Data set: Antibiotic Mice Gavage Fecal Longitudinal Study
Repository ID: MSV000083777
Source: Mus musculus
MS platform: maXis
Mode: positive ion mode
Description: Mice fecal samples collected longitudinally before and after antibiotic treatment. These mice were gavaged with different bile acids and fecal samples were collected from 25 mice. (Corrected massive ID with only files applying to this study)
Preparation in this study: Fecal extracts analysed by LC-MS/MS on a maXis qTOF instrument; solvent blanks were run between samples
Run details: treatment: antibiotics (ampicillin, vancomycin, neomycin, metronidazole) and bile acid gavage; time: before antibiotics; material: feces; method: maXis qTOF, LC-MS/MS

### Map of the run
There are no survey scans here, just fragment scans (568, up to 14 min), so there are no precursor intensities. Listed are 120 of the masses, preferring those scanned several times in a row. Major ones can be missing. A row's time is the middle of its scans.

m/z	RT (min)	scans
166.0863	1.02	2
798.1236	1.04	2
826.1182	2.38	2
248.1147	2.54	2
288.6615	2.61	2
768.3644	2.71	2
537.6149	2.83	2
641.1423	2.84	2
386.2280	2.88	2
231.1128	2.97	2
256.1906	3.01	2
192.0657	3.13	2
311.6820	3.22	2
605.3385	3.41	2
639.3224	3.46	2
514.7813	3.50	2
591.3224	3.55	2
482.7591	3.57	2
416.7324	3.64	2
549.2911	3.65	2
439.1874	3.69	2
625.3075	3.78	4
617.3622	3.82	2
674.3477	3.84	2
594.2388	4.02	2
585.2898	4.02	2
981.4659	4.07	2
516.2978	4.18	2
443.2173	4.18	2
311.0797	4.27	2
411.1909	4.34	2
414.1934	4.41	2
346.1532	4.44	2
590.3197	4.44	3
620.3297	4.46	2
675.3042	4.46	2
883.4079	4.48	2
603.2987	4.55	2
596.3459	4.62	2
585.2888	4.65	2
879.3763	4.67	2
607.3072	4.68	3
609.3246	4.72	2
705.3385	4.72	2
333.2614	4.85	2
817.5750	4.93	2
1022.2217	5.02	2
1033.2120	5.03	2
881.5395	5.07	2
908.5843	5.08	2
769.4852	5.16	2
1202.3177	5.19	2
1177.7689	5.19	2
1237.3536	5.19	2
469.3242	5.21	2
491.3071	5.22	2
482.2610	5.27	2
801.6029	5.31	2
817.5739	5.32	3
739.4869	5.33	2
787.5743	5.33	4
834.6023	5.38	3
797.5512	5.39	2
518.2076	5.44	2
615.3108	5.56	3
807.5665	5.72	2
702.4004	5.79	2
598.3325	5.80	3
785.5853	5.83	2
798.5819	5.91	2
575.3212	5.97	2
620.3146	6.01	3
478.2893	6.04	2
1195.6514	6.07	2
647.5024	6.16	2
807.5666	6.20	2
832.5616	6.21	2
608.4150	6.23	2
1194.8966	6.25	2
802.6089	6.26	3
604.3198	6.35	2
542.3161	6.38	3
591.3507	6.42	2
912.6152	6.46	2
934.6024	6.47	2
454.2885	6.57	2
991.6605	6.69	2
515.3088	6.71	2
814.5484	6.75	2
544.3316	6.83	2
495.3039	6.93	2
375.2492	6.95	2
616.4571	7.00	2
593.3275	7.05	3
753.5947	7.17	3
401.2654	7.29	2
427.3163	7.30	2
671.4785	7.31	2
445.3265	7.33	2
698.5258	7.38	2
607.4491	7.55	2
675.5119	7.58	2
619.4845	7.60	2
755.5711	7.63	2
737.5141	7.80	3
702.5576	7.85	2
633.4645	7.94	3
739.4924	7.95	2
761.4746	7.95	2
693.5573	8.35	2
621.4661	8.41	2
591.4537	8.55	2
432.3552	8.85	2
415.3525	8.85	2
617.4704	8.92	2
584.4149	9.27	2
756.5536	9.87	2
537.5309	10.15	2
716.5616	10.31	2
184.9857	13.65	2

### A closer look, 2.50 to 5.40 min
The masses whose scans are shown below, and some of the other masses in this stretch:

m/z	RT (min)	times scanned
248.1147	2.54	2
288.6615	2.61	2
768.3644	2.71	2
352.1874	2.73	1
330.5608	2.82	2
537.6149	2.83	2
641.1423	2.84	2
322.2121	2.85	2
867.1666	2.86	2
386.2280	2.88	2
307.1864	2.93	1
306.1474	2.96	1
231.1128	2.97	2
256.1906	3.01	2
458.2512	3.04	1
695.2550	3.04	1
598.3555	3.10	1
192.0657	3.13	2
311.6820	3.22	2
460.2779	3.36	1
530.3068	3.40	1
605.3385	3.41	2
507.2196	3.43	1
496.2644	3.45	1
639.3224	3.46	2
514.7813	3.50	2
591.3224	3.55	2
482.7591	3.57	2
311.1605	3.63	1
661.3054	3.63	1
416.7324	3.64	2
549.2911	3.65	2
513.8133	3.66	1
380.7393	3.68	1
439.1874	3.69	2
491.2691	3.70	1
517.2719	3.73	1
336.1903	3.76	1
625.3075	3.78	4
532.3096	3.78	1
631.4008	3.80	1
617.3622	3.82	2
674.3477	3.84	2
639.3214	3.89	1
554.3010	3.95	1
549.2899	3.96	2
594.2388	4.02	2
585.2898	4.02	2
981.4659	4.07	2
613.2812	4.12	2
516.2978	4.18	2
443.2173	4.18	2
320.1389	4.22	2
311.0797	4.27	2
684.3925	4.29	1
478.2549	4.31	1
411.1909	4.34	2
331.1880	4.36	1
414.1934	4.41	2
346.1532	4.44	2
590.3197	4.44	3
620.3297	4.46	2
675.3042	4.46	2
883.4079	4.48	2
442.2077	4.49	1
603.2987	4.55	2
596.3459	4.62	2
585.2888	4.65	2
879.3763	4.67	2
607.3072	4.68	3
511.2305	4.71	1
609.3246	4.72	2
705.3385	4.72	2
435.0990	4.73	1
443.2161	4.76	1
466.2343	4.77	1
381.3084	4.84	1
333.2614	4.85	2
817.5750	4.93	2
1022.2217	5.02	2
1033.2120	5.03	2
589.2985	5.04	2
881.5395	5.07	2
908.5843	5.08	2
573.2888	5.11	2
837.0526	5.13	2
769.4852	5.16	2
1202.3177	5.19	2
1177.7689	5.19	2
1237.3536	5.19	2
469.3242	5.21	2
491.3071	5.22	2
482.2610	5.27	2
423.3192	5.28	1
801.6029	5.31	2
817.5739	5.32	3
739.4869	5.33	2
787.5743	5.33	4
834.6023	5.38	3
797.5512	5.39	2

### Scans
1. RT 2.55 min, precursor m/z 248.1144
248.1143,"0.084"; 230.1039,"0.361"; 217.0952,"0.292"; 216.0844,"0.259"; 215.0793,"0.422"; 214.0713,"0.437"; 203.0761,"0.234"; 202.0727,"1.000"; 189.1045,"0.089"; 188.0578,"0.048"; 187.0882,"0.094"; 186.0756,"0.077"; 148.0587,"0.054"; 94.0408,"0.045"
Ion C11H14N5O2+, likely [M+H]+ of C11H13N5O2; structure open.
Annotated peaks: 202.0727 C9H8N5O+ (loss of C2H6O) | 214.0713 C10H8N5O+ | 215.0793 C10H9N5O+• | 217.0952 C10H11N5O+• | 230.1039 C11H12N5O+ (loss of H2O) | 248.1143 C11H14N5O2+ precursor
Chance of each structure for C11H13N5O2 [M+H]+: CC(CO)c1cn2c3nc[nH]c3c(=O)n(C)c2n1 (in silico) (17%) | not listed (83%)

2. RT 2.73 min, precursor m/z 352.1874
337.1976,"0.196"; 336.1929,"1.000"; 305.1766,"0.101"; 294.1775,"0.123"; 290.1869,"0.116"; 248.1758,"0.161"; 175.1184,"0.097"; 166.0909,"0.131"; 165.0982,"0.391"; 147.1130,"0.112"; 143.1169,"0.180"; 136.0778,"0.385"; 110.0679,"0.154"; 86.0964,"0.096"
Small ions: 86.0964 C5H12N+. Formula: undetermined. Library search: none.

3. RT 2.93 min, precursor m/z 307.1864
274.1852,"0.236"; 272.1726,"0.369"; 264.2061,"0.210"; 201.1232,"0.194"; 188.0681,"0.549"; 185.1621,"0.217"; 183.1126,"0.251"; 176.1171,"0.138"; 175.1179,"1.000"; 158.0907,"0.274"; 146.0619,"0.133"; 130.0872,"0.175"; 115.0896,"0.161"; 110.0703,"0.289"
Formula: undetermined. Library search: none.

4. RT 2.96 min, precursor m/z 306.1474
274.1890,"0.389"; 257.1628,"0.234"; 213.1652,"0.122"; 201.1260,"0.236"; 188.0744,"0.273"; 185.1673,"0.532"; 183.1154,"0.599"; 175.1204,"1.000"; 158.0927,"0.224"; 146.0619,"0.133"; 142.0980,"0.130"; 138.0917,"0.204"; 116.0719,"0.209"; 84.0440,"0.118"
Small ions: 138.0917 C8H12NO+, 84.0440 C4H6NO+. Formula: undetermined. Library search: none.

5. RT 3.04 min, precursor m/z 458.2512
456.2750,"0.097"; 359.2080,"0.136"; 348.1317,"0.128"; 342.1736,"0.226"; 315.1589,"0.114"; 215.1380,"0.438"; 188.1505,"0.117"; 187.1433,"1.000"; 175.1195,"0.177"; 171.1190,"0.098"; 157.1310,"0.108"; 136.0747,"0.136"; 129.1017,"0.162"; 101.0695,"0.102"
Formula: undetermined. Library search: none.

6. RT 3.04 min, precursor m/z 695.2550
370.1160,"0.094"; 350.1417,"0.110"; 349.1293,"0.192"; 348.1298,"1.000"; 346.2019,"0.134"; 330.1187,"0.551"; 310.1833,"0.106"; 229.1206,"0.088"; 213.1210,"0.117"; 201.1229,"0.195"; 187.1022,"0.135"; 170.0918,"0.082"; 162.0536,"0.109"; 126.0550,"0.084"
The ion at 348.1298 would be the monomer if this is a proton-bound dimer. Small ions: 170.0918 C7H12N3O2+. Formula: undetermined. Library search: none.

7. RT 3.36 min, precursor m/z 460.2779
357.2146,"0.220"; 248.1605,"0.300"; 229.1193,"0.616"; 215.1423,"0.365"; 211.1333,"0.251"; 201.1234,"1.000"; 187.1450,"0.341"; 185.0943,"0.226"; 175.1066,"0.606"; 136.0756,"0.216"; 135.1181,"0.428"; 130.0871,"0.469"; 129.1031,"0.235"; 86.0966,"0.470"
Best ion formula, uncertain: C20H38N5O7+. The call may need more than this one scan.
Annotated peaks: 86.0966 C5H12N+ | 136.0756 C8H10NO+ | 175.1066 C7H15N2O3+ | 185.0943 C11H11N3+• | 187.1450 C9H19N2O2+ | 201.1234 C9H17N2O3+ | 211.1333 C12H19O3+ | 215.1423 C15H19O+ | 229.1193 C10H17N2O4+ | 248.1605 C10H22N3O4+

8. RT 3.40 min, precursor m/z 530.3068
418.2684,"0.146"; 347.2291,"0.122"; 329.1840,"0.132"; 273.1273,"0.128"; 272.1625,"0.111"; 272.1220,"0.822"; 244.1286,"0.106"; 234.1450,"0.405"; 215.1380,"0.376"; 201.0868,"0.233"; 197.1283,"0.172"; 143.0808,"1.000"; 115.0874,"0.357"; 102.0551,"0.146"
Small ions: 143.0808 C6H11N2O2+, 115.0874 C5H11N2O+, 102.0551 C4H8NO2+. Formula: undetermined. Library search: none.

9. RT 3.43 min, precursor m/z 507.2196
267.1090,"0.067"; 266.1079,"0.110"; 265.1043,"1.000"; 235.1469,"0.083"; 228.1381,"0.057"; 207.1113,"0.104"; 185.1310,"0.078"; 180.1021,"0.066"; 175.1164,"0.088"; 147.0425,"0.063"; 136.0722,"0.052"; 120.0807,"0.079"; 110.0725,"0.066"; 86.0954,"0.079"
Small ions: 120.0807 C8H10N+, 86.0954 C5H12N+. Formula: undetermined. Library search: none.

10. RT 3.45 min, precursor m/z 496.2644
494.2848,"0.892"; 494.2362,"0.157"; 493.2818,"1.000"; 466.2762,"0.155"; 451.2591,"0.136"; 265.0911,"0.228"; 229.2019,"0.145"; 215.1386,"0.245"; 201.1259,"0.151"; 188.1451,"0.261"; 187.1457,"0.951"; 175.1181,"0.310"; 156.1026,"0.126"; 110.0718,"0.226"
Small ions: 156.1026 C8H14NO2+. Formula: undetermined. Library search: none.

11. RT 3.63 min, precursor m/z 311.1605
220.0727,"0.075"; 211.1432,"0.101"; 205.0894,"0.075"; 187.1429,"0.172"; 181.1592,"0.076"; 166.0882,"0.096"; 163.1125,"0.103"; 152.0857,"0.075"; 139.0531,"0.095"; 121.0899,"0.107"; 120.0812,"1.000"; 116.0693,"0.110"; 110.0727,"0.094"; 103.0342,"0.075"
Best ion formula, uncertain: C15H23N2O5+. This scan alone may not settle the call.
Annotated peaks: 120.0812 C8H10N+ | 139.0531 C11H7+ | 163.1125 C11H15O+ | 181.1592 C12H21O+ | 187.1429 C9H19N2O2+ | 211.1432 C11H19N2O2+

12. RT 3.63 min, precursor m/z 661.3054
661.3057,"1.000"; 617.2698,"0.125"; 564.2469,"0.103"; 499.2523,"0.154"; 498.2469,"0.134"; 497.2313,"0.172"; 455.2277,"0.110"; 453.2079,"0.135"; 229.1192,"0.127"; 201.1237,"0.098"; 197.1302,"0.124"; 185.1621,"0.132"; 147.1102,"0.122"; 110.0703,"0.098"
Ion C30H46N4NaO11+, likely [M+Na]+ of C30H46N4O11; structure open. Another ion of the same compound would help confirm this.
Annotated peaks: 110.0703 C5H8N3+ | 497.2313 C21H36N3NaO9+• | 499.2523 C24H36N4NaO6+ | 617.2698 C29H42N2NaO11+ (loss of CH4N2) | 661.3057 C30H46N4NaO11+ precursor

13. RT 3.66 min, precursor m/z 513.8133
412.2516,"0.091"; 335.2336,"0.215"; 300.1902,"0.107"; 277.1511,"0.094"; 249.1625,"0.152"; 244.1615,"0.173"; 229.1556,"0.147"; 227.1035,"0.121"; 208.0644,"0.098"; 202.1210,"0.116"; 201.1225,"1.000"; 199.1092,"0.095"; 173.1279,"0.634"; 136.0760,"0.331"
Small ions: 136.0760 C8H10NO+. Formula: undetermined. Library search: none.

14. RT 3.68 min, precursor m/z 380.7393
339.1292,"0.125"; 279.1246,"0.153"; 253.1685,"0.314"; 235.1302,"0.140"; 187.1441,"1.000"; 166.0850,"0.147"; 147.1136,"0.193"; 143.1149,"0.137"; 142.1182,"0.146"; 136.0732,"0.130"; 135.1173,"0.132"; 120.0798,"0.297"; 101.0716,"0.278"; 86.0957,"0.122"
Small ions: 135.1173 C10H15+, 120.0798 C8H10N+, 101.0716 C4H9N2O+, 86.0957 C5H12N+. Formula: undetermined. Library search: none.

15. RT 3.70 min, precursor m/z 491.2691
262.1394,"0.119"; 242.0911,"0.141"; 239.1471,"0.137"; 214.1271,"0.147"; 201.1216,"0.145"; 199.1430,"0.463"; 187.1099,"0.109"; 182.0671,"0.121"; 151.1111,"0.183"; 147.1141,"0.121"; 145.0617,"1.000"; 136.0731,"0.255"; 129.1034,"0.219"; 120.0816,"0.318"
Formula: undetermined. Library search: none.

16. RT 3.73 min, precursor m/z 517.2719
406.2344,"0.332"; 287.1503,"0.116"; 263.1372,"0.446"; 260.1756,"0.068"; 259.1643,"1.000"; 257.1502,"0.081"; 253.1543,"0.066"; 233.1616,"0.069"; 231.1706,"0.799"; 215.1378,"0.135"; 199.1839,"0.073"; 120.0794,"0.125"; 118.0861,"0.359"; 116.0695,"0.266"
Small ions: 118.0861 C5H12NO2+, 116.0695 C5H10NO2+. Formula: undetermined. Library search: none.

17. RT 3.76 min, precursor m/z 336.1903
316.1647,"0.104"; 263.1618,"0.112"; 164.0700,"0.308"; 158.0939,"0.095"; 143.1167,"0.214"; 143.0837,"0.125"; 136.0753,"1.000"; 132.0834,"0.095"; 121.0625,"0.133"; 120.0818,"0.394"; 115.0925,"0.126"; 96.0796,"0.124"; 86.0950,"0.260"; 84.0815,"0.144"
Best ion formula, uncertain: C17H26N3O4+.
Annotated peaks: 84.0815 C5H10N+ | 121.0625 C6H7N3+• | 136.0753 C8H10NO+ | 143.1167 C7H15N2O+ | 164.0700 C9H10NO2+ | 263.1618 C14H21N3O2+•
Chance of each structure for C17H25N3O4 [M+H]+: Gly-Leu-Phe, CC(C)CC(NC(=O)CN)C(=O)NC(Cc1ccccc1)C(=O)O (10%) | Leu-Gly-Phe, CC(C)CC(N)C(=O)NCC(=O)NC(Cc1ccccc1)C(=O)O (7%) | CC(C)CC(N)C(=O)NC(Cc1ccc(O)cc1)C(=O)NCC=O (5%) | not listed (78%)

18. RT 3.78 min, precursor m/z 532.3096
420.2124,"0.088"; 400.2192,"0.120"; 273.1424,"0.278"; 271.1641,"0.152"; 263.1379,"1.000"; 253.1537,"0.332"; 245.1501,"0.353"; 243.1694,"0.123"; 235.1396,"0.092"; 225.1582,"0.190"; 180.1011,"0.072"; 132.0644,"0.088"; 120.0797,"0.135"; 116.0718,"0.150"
Small ions: 132.0644 C5H10NO3+. Formula: undetermined. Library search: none.

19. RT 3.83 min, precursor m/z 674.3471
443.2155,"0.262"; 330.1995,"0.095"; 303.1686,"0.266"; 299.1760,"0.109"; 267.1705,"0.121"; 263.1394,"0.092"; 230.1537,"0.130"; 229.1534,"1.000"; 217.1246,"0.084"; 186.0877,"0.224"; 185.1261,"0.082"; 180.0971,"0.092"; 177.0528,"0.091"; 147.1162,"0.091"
Small ions: 147.1162 C11H15+. Formula: undetermined. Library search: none.

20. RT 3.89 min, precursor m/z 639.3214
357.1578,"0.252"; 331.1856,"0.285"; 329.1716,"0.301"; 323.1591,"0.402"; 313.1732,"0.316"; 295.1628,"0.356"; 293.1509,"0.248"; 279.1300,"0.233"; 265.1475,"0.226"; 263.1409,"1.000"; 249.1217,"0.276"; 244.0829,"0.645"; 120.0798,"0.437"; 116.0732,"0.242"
Small ions: 120.0798 C8H10N+. Formula: undetermined. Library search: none.

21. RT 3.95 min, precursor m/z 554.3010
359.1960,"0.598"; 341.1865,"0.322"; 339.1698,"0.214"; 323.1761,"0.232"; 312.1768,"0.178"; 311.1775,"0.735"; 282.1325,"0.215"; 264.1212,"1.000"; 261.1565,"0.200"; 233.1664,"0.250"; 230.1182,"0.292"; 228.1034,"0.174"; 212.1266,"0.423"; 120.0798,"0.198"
Small ions: 120.0798 C8H10N+. Formula: undetermined. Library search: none.

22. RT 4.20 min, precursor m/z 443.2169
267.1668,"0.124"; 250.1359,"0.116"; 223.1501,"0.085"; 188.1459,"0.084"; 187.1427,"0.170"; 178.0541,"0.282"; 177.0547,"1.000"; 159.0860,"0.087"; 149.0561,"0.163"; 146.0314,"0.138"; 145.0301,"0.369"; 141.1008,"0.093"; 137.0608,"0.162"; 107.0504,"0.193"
Best ion formula, uncertain: C24H31N2O6+.
Annotated peaks: 149.0561 C4H9N2O4+ | 177.0547 C10H9O3+ | 187.1427 C9H19N2O2+ | 250.1359 C18H18O+•

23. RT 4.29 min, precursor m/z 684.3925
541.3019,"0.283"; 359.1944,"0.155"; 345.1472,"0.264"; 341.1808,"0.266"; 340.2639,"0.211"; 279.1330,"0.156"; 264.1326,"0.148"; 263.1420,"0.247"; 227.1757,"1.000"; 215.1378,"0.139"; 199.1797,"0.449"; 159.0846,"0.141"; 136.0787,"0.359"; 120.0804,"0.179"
Small ions: 120.0804 C8H10N+. Formula: undetermined. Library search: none.

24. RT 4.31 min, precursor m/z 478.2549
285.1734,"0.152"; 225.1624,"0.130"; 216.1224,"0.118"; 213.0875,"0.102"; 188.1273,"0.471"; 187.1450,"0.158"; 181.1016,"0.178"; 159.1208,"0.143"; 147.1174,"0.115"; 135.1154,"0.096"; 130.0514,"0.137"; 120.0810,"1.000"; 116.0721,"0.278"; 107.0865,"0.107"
Best ion formula, uncertain: C24H36N3O7+.
Annotated peaks: 120.0810 C8H10N+ | 130.0514 C8H6N2+• | 147.1174 C11H15+ | 181.1016 C14H13+ | 187.1450 C9H19N2O2+ | 188.1273 C9H18NO3+ | 213.0875 C9H13N2O4+ | 216.1224 C10H18NO4+ | 225.1624 C17H21+ | 285.1734 C18H23NO2+•

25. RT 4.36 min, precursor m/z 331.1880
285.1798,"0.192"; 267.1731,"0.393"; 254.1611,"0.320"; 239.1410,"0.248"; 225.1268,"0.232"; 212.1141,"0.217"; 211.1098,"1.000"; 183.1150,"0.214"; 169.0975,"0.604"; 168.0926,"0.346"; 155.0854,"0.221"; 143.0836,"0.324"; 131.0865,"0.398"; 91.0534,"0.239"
Neutral losses: CH2O2 + H2O to 267.1731. Small ions: 91.0534 C7H7+. Formula: undetermined. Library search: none.

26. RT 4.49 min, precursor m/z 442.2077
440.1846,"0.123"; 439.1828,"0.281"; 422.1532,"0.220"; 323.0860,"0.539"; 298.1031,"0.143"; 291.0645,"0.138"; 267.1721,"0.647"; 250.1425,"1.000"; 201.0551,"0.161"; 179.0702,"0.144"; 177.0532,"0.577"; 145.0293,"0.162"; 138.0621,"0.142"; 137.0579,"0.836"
Formula: undetermined. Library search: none.

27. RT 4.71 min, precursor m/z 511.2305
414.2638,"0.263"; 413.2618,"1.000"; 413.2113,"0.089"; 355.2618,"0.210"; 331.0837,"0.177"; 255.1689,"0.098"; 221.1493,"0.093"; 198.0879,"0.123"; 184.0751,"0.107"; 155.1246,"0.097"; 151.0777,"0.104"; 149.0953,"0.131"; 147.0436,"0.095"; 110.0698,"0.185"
Best ion formula, uncertain: C24H40NaO8S+. This scan alone may not settle the call.

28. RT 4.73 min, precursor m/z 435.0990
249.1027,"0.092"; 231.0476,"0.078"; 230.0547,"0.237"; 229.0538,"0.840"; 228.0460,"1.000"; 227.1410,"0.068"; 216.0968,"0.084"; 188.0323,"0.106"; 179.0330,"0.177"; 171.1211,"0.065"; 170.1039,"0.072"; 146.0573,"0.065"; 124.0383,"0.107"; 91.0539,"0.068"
Small ions: 91.0539 C7H7+. Formula candidates: C21H20N2NaO5S+ 0.20. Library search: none.

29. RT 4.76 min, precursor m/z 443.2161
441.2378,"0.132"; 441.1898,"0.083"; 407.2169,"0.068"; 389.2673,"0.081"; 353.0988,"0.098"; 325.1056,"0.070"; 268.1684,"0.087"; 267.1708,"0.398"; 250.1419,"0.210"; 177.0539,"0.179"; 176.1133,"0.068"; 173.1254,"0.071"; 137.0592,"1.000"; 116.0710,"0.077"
Best ion formula, uncertain: C24H31N2O6+.
Annotated peaks: 116.0710 C5H10NO2+ | 137.0592 C8H9O2+ | 177.0539 C10H9O3+ | 250.1419 C14H20NO3+ | 267.1708 C14H23N2O3+ | 268.1684 C18H22NO+ | 325.1056 C19H17O5+

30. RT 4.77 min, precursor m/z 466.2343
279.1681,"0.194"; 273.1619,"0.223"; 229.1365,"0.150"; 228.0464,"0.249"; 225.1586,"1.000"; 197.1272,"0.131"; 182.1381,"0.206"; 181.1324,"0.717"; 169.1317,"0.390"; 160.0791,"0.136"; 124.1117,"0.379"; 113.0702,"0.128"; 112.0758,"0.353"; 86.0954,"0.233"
Ion C23H36N3O5S+, likely [M+H]+ of C23H35N3O5S; structure open.
Annotated peaks: 86.0954 C5H12N+ | 112.0758 C6H10NO+ | 113.0702 C5H9N2O+ | 124.1117 C8H14N+ | 160.0791 C7H14NOS+ | 181.1324 C10H17N2O+ | 197.1272 C10H17N2O2+ | 225.1586 C12H21N2O2+ | 228.0464 C13H10NOS+ | 229.1365 C11H21N2OS+

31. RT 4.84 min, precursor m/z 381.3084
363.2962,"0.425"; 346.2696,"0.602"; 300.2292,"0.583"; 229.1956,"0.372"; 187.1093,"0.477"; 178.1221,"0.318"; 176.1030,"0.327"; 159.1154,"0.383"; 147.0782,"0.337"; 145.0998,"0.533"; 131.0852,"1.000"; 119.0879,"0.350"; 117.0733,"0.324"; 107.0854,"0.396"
Neutral losses: H2O to 363.2962. Small ions: 131.0852 C10H11+, 107.0854 C8H11+. Formula: undetermined. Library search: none.

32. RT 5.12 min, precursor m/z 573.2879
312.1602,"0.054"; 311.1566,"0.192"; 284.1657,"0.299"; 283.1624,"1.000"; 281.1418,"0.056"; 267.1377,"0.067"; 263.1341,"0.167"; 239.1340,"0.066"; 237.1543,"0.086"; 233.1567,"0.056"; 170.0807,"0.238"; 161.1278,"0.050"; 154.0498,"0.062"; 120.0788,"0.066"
Best ion formula, uncertain: C29H41N4O8+. This scan alone may not settle the call.
Annotated peaks: 154.0498 C7H8NO3+ | 161.1278 C7H17N2O2+ | 170.0807 C8H12NO3+ | 237.1543 C8H21N4O4+ | 239.1340 C7H19N4O5+ | 263.1341 C9H19N4O5+ | 267.1377 C18H19O2+ | 311.1566 C10H23N4O7+

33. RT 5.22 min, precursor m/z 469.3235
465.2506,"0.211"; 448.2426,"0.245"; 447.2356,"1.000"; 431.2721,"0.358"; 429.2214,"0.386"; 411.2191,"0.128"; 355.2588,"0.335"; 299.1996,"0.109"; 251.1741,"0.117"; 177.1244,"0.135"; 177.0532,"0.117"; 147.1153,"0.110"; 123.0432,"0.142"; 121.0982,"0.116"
Formula: undetermined. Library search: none.

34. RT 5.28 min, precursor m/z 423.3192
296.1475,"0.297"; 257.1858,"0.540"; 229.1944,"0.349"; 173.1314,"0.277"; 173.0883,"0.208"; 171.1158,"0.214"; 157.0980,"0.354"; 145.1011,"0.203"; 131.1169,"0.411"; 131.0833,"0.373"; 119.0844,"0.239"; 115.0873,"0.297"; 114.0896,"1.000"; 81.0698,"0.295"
Small ions: 145.1011 C11H13+, 115.0873 C5H11N2O+, 81.0698 C6H9+. Formula: undetermined. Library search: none.

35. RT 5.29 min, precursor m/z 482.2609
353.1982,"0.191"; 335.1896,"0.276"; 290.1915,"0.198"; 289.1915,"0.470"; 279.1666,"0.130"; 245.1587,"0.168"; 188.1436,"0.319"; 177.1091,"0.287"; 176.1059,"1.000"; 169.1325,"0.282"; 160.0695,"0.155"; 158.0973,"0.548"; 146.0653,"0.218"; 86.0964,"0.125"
Small ions: 86.0964 C5H12N+. Formula: undetermined. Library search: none.

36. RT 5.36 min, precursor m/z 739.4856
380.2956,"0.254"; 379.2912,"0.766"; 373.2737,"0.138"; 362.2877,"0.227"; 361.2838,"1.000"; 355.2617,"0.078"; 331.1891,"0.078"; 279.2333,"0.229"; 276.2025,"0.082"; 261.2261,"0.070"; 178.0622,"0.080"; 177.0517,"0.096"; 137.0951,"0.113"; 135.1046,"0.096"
Formula: undetermined. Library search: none.

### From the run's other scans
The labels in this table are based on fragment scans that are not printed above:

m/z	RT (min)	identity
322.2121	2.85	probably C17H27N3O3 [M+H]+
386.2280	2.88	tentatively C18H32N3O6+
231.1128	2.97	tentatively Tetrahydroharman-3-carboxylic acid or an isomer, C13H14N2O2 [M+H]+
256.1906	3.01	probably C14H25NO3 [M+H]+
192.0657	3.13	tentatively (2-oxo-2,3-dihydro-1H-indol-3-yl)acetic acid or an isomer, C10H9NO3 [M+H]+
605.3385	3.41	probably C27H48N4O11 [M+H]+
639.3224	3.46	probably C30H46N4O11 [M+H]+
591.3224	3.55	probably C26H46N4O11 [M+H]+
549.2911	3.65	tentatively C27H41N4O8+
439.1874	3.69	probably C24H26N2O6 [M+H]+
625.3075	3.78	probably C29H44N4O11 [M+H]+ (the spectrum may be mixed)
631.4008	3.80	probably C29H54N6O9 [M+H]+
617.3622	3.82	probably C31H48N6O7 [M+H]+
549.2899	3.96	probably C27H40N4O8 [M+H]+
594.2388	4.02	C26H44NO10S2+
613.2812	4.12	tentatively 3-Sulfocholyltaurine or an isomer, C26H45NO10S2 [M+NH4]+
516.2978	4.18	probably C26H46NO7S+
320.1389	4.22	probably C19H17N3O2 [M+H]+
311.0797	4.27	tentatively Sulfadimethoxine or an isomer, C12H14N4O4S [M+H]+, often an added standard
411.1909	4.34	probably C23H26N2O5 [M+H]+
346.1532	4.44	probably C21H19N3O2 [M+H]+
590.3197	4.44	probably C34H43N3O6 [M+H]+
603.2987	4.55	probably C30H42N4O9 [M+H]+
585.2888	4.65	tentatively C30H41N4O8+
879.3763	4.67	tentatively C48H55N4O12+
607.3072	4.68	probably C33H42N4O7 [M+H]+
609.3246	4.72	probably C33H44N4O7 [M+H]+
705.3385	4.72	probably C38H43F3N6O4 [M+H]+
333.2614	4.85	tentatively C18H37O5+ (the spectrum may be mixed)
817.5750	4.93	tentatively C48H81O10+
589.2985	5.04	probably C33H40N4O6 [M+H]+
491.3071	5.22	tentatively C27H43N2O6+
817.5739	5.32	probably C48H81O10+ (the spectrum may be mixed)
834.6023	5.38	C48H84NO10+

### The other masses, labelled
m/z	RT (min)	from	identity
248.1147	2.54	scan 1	probably C11H13N5O2 [M+H]+
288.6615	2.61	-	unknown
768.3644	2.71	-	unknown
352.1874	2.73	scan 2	unknown
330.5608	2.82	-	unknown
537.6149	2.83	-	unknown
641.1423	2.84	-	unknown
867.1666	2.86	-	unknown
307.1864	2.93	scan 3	unknown
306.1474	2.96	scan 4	unknown
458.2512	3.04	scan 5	unknown
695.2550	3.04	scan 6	unknown
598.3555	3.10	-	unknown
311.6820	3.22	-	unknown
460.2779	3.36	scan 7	tentatively C20H38N5O7+
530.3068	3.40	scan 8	unknown
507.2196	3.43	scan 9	unknown
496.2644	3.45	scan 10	unknown
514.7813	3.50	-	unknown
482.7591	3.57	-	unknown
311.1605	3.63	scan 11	tentatively C15H23N2O5+
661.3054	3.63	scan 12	probably C30H46N4O11 [M+Na]+
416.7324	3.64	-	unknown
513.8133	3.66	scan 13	unknown
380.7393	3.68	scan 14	unknown
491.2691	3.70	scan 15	unknown
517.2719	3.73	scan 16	unknown
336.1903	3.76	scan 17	tentatively C17H26N3O4+
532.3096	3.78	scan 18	unknown
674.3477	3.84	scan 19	unknown
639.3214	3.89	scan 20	unknown
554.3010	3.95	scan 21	unknown
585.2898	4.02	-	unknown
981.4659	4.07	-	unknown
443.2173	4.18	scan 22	tentatively C24H31N2O6+
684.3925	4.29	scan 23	unknown
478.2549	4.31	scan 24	tentatively C24H36N3O7+
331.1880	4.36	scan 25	unknown
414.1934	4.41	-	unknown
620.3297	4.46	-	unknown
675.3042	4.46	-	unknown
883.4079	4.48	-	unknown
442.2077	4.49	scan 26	unknown
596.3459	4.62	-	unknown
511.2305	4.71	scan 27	tentatively C24H40NaO8S+
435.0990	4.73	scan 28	unknown
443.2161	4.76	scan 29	tentatively C24H31N2O6+
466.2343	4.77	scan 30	probably C23H35N3O5S [M+H]+
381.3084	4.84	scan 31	unknown
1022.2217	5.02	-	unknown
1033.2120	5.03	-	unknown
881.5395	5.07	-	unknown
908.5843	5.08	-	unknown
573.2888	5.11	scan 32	tentatively C29H41N4O8+
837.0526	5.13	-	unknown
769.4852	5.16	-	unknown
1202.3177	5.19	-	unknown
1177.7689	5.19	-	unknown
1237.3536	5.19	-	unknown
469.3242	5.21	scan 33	unknown
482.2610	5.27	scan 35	unknown
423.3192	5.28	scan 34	unknown
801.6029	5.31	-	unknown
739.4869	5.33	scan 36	unknown
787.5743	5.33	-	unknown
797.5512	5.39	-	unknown